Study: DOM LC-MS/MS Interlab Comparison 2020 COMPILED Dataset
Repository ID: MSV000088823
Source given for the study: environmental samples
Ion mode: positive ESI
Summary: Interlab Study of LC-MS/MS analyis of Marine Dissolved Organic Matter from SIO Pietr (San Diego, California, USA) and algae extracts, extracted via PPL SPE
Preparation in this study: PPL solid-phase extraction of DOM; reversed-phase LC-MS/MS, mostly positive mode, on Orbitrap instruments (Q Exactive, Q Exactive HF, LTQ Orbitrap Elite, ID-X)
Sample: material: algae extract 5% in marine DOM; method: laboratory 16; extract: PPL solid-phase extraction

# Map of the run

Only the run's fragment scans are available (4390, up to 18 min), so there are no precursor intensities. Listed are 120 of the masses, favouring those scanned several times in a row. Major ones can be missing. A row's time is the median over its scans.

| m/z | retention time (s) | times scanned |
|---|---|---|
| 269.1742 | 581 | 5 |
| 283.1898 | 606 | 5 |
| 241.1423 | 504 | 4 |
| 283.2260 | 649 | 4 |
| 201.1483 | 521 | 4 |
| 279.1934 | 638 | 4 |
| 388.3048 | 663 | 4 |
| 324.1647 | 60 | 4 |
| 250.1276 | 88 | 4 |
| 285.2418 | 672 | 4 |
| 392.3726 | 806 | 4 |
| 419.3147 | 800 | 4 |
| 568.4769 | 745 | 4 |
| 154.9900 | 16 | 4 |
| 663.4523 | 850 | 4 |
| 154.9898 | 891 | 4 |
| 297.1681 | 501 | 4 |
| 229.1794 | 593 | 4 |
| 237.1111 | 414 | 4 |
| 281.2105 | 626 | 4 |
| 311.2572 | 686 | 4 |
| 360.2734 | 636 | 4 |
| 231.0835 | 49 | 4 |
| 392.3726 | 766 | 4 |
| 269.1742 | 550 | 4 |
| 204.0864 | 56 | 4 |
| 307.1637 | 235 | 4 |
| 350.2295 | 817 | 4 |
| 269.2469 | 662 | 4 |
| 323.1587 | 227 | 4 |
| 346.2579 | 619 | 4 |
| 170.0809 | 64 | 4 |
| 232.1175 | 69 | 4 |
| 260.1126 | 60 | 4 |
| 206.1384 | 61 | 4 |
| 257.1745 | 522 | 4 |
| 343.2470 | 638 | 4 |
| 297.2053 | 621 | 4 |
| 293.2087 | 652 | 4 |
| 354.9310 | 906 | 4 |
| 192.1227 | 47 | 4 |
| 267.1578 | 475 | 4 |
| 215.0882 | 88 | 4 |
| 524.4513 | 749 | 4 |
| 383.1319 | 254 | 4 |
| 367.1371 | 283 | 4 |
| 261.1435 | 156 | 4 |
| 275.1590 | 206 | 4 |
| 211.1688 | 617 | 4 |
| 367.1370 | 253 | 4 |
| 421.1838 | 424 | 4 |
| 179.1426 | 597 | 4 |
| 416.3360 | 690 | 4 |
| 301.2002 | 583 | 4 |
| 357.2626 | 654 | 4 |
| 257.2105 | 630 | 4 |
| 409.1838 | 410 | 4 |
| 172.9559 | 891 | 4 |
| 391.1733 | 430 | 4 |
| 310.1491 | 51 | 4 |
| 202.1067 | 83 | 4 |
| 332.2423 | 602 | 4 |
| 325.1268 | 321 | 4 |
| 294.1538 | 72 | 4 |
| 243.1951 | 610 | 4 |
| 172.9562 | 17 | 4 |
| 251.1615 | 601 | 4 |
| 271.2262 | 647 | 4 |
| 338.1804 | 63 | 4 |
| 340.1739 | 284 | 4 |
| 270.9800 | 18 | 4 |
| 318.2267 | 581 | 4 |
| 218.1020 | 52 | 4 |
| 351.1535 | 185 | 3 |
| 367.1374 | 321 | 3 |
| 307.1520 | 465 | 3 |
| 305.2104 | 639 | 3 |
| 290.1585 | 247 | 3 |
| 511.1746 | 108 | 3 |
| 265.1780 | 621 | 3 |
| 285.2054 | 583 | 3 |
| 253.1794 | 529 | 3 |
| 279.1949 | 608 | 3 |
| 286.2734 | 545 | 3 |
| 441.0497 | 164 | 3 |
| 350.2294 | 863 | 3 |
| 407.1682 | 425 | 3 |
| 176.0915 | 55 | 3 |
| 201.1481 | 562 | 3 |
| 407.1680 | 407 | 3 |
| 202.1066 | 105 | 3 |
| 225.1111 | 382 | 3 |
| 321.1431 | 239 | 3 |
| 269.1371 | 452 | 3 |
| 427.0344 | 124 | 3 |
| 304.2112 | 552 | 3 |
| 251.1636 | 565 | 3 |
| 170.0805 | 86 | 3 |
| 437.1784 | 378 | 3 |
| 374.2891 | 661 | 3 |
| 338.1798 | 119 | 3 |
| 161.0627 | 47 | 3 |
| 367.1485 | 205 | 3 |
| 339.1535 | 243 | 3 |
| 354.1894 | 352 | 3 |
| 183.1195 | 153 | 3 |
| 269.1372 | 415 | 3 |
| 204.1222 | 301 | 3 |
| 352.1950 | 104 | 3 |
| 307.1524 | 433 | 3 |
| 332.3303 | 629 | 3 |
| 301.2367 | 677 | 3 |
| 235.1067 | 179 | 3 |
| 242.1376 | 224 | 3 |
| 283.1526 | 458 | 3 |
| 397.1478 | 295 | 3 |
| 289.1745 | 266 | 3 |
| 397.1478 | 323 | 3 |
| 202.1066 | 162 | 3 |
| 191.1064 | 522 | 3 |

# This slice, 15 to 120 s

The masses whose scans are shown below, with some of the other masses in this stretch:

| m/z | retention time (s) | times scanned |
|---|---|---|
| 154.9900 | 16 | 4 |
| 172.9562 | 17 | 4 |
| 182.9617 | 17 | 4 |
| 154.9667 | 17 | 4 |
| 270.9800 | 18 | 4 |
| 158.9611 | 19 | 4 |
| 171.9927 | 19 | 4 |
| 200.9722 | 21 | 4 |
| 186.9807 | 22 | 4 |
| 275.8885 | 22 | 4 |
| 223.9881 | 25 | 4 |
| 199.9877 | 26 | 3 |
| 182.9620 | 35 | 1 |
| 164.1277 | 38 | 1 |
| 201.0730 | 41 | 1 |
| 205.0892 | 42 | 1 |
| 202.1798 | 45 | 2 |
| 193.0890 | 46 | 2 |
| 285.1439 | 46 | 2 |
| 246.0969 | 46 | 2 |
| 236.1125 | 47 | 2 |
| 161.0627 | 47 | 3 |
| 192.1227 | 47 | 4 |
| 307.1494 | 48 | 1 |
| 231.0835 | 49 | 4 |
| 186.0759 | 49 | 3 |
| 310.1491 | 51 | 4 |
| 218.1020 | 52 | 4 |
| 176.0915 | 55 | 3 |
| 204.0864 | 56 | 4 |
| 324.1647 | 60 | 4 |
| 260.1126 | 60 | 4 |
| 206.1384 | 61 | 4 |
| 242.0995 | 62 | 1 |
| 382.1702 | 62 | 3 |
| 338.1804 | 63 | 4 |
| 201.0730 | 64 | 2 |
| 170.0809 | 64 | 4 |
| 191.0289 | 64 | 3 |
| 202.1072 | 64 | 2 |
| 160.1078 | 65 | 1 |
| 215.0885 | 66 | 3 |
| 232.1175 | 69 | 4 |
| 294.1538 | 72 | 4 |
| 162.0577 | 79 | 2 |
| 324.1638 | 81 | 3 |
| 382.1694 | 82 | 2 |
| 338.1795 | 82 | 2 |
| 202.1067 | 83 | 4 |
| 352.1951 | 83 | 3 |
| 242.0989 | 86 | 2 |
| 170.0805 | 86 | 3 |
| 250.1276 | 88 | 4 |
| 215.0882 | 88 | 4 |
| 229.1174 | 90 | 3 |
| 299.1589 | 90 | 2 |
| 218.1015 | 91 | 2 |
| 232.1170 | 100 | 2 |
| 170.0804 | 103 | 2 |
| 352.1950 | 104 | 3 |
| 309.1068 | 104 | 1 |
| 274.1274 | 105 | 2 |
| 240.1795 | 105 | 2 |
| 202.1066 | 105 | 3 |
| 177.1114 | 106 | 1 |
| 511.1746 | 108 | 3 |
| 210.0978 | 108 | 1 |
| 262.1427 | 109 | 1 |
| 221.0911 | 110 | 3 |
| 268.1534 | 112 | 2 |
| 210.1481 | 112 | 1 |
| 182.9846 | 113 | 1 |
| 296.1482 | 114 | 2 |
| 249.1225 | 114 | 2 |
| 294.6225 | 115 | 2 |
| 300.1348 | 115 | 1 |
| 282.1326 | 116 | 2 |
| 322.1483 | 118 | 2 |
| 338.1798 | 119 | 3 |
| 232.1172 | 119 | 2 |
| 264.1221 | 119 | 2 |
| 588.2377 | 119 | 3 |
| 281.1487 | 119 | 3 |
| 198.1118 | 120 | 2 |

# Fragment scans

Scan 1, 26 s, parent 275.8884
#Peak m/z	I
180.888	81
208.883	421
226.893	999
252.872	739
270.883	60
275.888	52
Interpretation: Likely inorganic or metal-containing ion.

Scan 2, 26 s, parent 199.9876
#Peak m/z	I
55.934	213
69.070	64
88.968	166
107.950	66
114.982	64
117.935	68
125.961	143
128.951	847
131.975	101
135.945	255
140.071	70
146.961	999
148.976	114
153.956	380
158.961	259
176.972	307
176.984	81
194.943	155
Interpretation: Likely inorganic or metal-containing ion.

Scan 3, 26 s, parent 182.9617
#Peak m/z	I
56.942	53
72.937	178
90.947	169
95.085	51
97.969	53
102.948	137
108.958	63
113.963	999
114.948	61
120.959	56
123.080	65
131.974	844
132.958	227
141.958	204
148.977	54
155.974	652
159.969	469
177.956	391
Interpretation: Likely inorganic or metal-containing ion.

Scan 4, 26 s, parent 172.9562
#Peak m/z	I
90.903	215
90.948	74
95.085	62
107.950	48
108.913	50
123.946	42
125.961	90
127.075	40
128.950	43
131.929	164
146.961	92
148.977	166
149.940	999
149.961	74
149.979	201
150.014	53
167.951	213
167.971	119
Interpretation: Likely inorganic or metal-containing ion.

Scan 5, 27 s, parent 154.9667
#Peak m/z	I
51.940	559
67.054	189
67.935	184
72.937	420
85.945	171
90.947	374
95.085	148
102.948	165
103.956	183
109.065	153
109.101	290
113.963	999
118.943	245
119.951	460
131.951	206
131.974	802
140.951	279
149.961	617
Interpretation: Likely inorganic or metal-containing ion.

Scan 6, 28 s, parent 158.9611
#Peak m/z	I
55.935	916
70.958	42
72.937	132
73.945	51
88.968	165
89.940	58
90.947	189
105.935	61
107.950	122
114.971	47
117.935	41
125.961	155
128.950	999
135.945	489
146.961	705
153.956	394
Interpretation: Likely inorganic or metal-containing ion.

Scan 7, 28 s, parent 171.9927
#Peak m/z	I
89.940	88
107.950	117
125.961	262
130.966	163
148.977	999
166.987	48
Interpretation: Likely inorganic or metal-containing ion.

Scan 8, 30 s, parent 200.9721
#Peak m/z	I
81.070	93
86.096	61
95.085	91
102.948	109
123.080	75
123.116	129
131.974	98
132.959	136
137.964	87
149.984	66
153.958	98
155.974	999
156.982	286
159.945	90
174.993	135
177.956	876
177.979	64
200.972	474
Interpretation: Likely inorganic or metal-containing ion.

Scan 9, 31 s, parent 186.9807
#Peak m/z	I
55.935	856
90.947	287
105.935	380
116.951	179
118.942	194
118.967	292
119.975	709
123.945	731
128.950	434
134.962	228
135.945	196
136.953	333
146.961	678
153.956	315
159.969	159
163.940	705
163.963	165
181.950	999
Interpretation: Likely inorganic or metal-containing ion.

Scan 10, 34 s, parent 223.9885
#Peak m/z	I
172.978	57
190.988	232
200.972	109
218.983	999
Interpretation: Likely metal adduct ion.

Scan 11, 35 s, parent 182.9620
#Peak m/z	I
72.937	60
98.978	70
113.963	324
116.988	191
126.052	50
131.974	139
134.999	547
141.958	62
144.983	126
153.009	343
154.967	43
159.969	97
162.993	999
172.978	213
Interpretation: Likely inorganic or metal-containing ion. This scan alone may not settle the call.

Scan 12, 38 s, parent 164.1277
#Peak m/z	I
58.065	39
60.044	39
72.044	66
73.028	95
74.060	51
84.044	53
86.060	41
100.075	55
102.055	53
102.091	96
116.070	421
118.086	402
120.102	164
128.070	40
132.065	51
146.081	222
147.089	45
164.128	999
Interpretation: The ion is C7H18NO3+.
Structure candidates for C7H18NO3 [M]+, most likely first:
tris(2-hydroxyethyl)-methylazanium, C[N+](CCO)(CCO)CCO 0.32
other 0.68
Annotated peaks:
m/z 58.065 C3H8N+
m/z 60.044 C2H6NO+
m/z 72.044 C3H6NO+
m/z 73.028 C3H5O2+
m/z 74.060 C3H8NO+
m/z 84.044 C4H6NO+
m/z 86.060 C4H8NO+
m/z 100.075 C5H10NO+
m/z 102.055 C4H8NO2+
m/z 102.091 C5H12NO+
m/z 116.070 C5H10NO2+
m/z 118.086 C5H12NO2+
m/z 120.102 C5H14NO2+
m/z 164.128 C7H18NO3+ (precursor)

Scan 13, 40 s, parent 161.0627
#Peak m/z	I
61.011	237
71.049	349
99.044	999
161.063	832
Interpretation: Tentative composition C7H13O2S+.
Structure candidates for C7H13O2S [M]+, most likely first:
[(E)-4-methoxy-4-oxobut-2-enyl]-dimethylsulfanium, COC(=O)C=CC[S+](C)C 0.10
C=C(C[S+](C)C)C(=O)OC (in silico) 0.05
CC(=O)C(=O)CC[S+](C)C (in silico) 0.04
other 0.81
Annotated peaks:
m/z 61.011 C2H5S+
m/z 71.049 C4H7O+
m/z 99.044 C5H7O2+
m/z 161.063 C7H13O2S+ (precursor)

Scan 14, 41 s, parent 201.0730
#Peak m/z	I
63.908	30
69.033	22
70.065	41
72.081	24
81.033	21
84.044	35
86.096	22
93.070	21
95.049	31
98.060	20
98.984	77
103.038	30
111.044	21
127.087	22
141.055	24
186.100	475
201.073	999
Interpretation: Tentative composition C7H14NaO5+. This spectrum alone may not be enough to confirm it.

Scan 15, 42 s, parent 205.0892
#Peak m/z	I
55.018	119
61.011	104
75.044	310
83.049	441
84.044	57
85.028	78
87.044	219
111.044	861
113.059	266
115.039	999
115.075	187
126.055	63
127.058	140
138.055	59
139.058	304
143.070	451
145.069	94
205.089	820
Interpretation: [M+H-H2O]+ of C8H15NO6; a weak lead is N-acetylglucosamine, CC(=O)NC1C(O)OC(CO)C(O)C1O or something close to it. Likely class: Organooxygen compounds. The selected precursor is its M+1 isotope peak.

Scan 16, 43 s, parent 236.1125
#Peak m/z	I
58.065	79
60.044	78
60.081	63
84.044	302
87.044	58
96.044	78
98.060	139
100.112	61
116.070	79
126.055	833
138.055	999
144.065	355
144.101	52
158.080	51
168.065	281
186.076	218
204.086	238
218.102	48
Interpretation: [M+H]+ of C9H17NO6; probably Methyl 2-acetamido-2-deoxy-glucopyranoside, COC1OC(CO)C(O)C(O)C1NC(C)=O or a near isomer. Likely class: Organooxygen compounds.
Annotated peaks:
m/z 58.065 C3H8N+
m/z 60.044 C2H6NO+
m/z 60.081 C3H10N+
m/z 84.044 C4H6NO+
m/z 87.044 C4H7O2+
m/z 96.044 C5H6NO+
m/z 98.060 C5H8NO+
m/z 100.112 C6H14N+
m/z 116.070 C5H10NO2+
m/z 126.055 C6H8NO2+
m/z 138.055 C7H8NO2+
m/z 144.065 C6H10NO3+
m/z 144.101 C7H14NO2+
m/z 158.080 C7H12NO3+
m/z 168.065 C8H10NO3+
m/z 186.076 C8H12NO4+
m/z 204.086 C8H14NO5+
m/z 218.102 C9H16NO5+

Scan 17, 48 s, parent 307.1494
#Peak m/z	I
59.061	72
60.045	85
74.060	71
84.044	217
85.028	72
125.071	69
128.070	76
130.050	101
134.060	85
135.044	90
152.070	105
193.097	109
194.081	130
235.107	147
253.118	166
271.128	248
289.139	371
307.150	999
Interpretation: C12H23N2O7+; most likely C12H22N2O7 as [M+H]+. No structure assigned.
Annotated peaks:
m/z 59.061 C2H7N2+
m/z 60.045 C2H6NO+
m/z 74.060 C3H8NO+
m/z 84.044 C4H6NO+
m/z 85.028 C4H5O2+
m/z 125.071 C6H9N2O+
m/z 128.070 C6H10NO2+
m/z 130.050 C5H8NO3+
m/z 134.060 C8H8NO+
m/z 135.044 C8H7O2+
m/z 152.070 C8H10NO2+
m/z 193.097 C10H13N2O2+
m/z 194.081 C10H12NO3+
m/z 235.107 C12H15N2O3+
m/z 253.118 C12H17N2O4+
m/z 271.128 C12H19N2O5+
m/z 289.139 C12H21N2O6+
m/z 307.150 C12H23N2O7+ (precursor)

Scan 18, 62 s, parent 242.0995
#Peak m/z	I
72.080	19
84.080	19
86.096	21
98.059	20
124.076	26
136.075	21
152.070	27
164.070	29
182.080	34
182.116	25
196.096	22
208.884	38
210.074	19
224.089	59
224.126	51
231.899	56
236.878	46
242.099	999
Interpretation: C9H17NNaO5+; most likely C9H17NO5 as [M+Na]+. No structure assigned. Likely class: Organooxygen compounds. This ion alone may not settle the call.
Annotated peaks:
m/z 72.080 C4H10N+
m/z 84.080 C5H10N+
m/z 86.096 C5H12N+
m/z 98.059 C5H8NO+
m/z 124.076 C7H10NO+
m/z 136.075 C8H10NO+
m/z 152.070 C8H10NO2+
m/z 164.070 C9H10NO2+
m/z 182.080 C9H12NO3+
m/z 224.089 C9H15NNaO4+
m/z 242.099 C9H17NNaO5+ (precursor)

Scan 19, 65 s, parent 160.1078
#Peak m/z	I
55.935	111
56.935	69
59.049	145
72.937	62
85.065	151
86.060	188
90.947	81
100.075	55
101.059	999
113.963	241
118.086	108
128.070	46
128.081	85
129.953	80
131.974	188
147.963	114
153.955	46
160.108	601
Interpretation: C6H14N3O2+; most likely C6H13N3O2 as [M+H]+. No structure assigned. Likely class: Carboxylic acids and derivatives.
Structure candidates for C6H13N3O2 [M+H]+, most likely first:
Guanidinobutyric acid methyl ester, COC(=O)CCCNC(=N)N 0.31
other 0.69
Annotated peaks:
m/z 59.049 C3H7O+
m/z 85.065 C5H9O+
m/z 86.060 C4H8NO+
m/z 100.075 C5H10NO+
m/z 101.059 C5H9O2+
m/z 118.086 C5H12NO2+
m/z 128.081 C5H10N3O+
m/z 160.108 C6H14N3O2+ (precursor)

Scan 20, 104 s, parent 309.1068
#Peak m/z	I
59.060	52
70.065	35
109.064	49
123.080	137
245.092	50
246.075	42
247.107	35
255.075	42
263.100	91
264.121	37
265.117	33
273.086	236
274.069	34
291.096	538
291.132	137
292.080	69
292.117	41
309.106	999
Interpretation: C14H17N2O6+; most likely C14H16N2O6 as [M+H]+. No structure assigned.
Structure candidates for C14H16N2O6 [M+H]+, most likely first:
Indicaxanthin, O=C([O-])C1=CC(=CC=[N+]2CCCC2C(=O)O)CC(C(=O)O)N1 0.19
other 0.81
Annotated peaks:
m/z 59.060 C2H7N2+
m/z 70.065 C4H8N+
m/z 109.064 C7H9O+
m/z 123.080 C8H11O+
m/z 246.075 C13H12NO4+
m/z 247.107 C13H15N2O3+
m/z 255.075 C14H11N2O3+
m/z 265.117 C13H17N2O4+
m/z 273.086 C14H13N2O4+
m/z 274.069 C14H12NO5+
m/z 291.096 C14H15N2O5+
m/z 292.080 C14H14NO6+
m/z 309.106 C14H17N2O6+ (precursor)

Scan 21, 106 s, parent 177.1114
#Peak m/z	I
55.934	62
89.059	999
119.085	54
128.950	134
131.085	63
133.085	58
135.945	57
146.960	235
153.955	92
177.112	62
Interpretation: The ion is C8H17O4+.
Annotated peaks:
m/z 89.059 C4H9O2+
m/z 133.085 C6H13O3+
m/z 177.112 C8H17O4+ (precursor)

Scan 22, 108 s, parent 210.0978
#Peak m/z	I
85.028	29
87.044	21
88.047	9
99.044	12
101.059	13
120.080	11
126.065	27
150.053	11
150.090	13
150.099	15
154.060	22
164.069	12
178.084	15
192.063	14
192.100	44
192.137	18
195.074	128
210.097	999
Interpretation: C8H12N5O2+; most likely C8H11N5O2 as [M+H]+. No structure assigned.
Annotated peaks:
m/z 85.028 C4H5O2+
m/z 87.044 C4H7O2+
m/z 99.044 C5H7O2+
m/z 101.059 C5H9O2+
m/z 126.065 C5H8N3O+
m/z 154.060 C6H8N3O2+
m/z 192.063 C8H8N4O2+•
m/z 195.074 C7H9N5O2+•
m/z 210.097 C8H12N5O2+ (precursor)

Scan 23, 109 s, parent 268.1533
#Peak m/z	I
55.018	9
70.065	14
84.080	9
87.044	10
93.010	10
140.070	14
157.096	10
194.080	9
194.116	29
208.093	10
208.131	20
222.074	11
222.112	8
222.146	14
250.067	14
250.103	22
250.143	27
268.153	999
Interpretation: Tentative composition C14H22NO4+.
Annotated peaks:
m/z 55.018 C3H3O+
m/z 70.065 C4H8N+
m/z 84.080 C5H10N+
m/z 87.044 C4H7O2+
m/z 140.070 C7H10NO2+
m/z 194.080 C10H12NO3+
m/z 194.116 C11H16NO2+
m/z 222.112 C12H16NO3+
m/z 250.143 C14H20NO3+
m/z 268.153 C14H22NO4+ (precursor)

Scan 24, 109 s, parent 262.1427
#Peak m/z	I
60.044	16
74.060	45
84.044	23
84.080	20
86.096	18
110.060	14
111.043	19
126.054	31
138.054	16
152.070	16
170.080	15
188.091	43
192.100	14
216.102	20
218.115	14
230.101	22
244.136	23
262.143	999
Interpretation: Tentative composition C15H20NO3+.
Annotated peaks:
m/z 60.044 C2H6NO+
m/z 74.060 C3H8NO+
m/z 84.044 C4H6NO+
m/z 84.080 C5H10N+
m/z 86.096 C5H12N+
m/z 110.060 C6H8NO+
m/z 111.043 C6H7O2+
m/z 126.054 C6H8NO2+
m/z 138.054 C7H8NO2+
m/z 152.070 C8H10NO2+
m/z 170.080 C8H12NO3+
m/z 192.100 C11H14NO2+
m/z 216.102 C13H14NO2+
m/z 262.143 C15H20NO3+ (precursor)

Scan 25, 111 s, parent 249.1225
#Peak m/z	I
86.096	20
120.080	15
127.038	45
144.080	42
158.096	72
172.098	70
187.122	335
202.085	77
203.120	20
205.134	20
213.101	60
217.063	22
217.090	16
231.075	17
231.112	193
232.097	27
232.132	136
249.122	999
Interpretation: C13H17N2O3+; most likely C13H16N2O3 as [M+H]+. No structure assigned.
Annotated peaks:
m/z 86.096 C5H12N+
m/z 120.080 C8H10N+
m/z 127.038 C6H7O3+
m/z 144.080 C10H10N+
m/z 158.096 C11H12N+
m/z 172.098 C11H12N2+•
m/z 187.122 C12H15N2+
m/z 202.085 C12H12NO2+
m/z 205.134 C12H17N2O+
m/z 213.101 C13H13N2O+
m/z 231.112 C13H15N2O2+
m/z 232.097 C13H14NO3+
m/z 249.122 C13H17N2O3+ (precursor)

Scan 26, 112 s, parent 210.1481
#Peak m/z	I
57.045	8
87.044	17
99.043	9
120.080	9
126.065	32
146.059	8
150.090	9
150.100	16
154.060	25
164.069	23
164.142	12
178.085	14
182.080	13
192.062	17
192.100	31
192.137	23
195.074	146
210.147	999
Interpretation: Tentative composition C12H20NO2+.

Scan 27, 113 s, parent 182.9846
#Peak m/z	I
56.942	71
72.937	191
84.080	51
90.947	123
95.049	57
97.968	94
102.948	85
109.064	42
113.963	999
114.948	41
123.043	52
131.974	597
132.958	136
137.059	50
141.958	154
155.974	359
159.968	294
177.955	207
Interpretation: Reads as iron adduct ion (FeC5H7N2O2+).

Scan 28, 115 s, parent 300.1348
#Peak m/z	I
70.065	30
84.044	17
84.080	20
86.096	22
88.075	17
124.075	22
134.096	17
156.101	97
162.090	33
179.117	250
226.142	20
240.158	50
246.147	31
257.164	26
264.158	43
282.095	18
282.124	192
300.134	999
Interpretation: Tentative composition C15H23ClNO3+. This scan alone may not settle the call.
Annotated peaks:
m/z 70.065 C4H8N+
m/z 84.044 C4H6NO+
m/z 84.080 C5H10N+
m/z 86.096 C5H12N+
m/z 88.075 C4H10NO+
m/z 124.075 C7H10NO+
m/z 134.096 C9H12N+
m/z 156.101 C8H14NO2+
m/z 162.090 C10H12NO+
m/z 240.158 C13H22NO3+
m/z 246.147 C15H20NO2+
m/z 264.158 C15H22NO3+
m/z 282.124 C15H21ClNO2+
m/z 300.134 C15H23ClNO3+ (precursor)

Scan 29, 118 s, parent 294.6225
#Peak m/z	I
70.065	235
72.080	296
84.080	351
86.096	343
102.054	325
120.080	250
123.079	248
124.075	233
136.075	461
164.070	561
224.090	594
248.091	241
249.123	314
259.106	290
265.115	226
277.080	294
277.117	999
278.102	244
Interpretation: Low-mass fragments fit 86.096 C5H12N+, 84.080 C5H10N+, 72.080 C4H10N+, 70.065 C4H8N+. Formula: undetermined. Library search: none.

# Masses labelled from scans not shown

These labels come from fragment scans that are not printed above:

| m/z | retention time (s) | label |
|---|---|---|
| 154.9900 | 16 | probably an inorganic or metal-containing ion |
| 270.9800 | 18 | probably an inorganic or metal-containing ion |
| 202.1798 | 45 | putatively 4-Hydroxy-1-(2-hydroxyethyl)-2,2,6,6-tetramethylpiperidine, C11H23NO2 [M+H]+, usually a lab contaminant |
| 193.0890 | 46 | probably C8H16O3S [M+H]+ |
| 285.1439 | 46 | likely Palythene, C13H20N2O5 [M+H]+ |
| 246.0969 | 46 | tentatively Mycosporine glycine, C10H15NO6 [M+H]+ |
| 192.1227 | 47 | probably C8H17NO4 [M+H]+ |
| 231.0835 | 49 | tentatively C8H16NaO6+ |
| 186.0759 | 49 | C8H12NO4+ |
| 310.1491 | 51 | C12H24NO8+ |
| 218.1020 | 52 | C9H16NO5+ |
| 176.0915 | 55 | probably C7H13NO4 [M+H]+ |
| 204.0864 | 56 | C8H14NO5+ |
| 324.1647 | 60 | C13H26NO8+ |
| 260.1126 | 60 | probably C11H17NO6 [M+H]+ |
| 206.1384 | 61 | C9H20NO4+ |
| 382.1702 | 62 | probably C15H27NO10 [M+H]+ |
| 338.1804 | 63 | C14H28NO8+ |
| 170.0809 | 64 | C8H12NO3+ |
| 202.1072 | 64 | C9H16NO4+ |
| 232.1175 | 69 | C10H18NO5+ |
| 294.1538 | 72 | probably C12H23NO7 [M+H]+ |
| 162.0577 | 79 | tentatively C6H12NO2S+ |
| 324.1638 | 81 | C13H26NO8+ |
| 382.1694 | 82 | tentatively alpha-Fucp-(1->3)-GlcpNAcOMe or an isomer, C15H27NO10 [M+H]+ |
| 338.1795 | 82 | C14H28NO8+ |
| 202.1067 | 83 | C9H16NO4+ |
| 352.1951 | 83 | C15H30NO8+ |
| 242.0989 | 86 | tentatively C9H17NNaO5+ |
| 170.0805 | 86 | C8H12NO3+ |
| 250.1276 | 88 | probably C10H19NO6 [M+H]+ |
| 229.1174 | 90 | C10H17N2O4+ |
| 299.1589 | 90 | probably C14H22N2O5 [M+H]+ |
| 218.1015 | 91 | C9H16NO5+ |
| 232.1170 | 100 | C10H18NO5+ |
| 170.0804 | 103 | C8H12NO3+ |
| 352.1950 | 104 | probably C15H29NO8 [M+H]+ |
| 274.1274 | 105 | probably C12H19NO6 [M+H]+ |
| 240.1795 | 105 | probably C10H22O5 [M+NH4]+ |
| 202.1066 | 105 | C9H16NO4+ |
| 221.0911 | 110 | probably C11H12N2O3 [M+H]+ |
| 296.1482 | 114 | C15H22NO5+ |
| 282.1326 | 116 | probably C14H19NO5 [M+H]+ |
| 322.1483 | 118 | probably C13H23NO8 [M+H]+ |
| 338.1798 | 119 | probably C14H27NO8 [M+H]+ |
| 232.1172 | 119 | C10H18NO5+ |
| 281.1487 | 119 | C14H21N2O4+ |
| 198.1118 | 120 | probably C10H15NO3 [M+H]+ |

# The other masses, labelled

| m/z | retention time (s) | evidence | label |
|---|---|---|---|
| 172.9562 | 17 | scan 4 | probably an inorganic or metal-containing ion |
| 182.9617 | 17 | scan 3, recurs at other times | probably an inorganic or metal-containing ion (perhaps background, or a peak's tail) |
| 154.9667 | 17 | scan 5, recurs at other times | probably an inorganic or metal-containing ion (perhaps background, or a peak's tail) |
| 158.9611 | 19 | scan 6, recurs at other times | probably an inorganic or metal-containing ion (perhaps background, or a peak's tail) |
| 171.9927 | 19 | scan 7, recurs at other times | probably an inorganic or metal-containing ion (perhaps background, or a peak's tail) |
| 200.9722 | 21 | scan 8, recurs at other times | probably an inorganic or metal-containing ion (perhaps background, or a peak's tail) |
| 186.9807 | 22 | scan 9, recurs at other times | probably an inorganic or metal-containing ion (perhaps background, or a peak's tail) |
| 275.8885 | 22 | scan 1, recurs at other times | probably an inorganic or metal-containing ion (perhaps background, or a peak's tail) |
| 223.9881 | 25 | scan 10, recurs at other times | probably a metal adduct ion (perhaps background, or a peak's tail) |
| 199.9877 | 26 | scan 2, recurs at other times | probably an inorganic or metal-containing ion (perhaps background, or a peak's tail) |
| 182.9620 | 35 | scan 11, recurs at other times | probably an inorganic or metal-containing ion (perhaps background, or a peak's tail) |
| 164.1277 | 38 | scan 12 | C7H18NO3+ |
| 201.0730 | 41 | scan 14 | tentatively C7H14NaO5+ |
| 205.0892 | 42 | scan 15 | perhaps an isotope peak of C8H14NO5+ |
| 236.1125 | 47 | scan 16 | likely Methyl 2-acetamido-2-deoxy-glucopyranoside or an isomer, C9H17NO6 [M+H]+ |
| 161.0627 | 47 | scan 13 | tentatively C7H13O2S+ |
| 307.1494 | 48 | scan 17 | probably C12H22N2O7 [M+H]+ |
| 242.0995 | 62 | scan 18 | probably C9H17NO5 [M+Na]+ |
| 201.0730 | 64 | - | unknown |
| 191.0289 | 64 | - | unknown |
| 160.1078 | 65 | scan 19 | probably C6H13N3O2 [M+H]+ |
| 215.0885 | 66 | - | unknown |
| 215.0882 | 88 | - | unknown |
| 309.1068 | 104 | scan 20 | probably C14H16N2O6 [M+H]+ |
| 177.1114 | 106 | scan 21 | C8H17O4+ |
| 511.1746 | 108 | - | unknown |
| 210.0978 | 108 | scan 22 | probably C8H11N5O2 [M+H]+ |
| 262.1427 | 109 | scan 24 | tentatively C15H20NO3+ |
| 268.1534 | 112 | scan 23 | tentatively C14H22NO4+ |
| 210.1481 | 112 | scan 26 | tentatively C12H20NO2+ |
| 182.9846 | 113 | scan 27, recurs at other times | probably an iron adduct ion (perhaps background, or a peak's tail) |
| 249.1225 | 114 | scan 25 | probably C13H16N2O3 [M+H]+ |
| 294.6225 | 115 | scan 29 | unknown |
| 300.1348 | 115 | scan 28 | tentatively C15H23ClNO3+ |
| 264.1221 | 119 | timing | probably [M+H-H2O]+ of the molecule that gives 282.1326 (C14H19NO5) |
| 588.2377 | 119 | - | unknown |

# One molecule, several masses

- At 116 s, 2 masses probably come from one molecule, C14H19NO5: 282.1326 [M+H]+ and 264.1221 [M+H-H2O]+.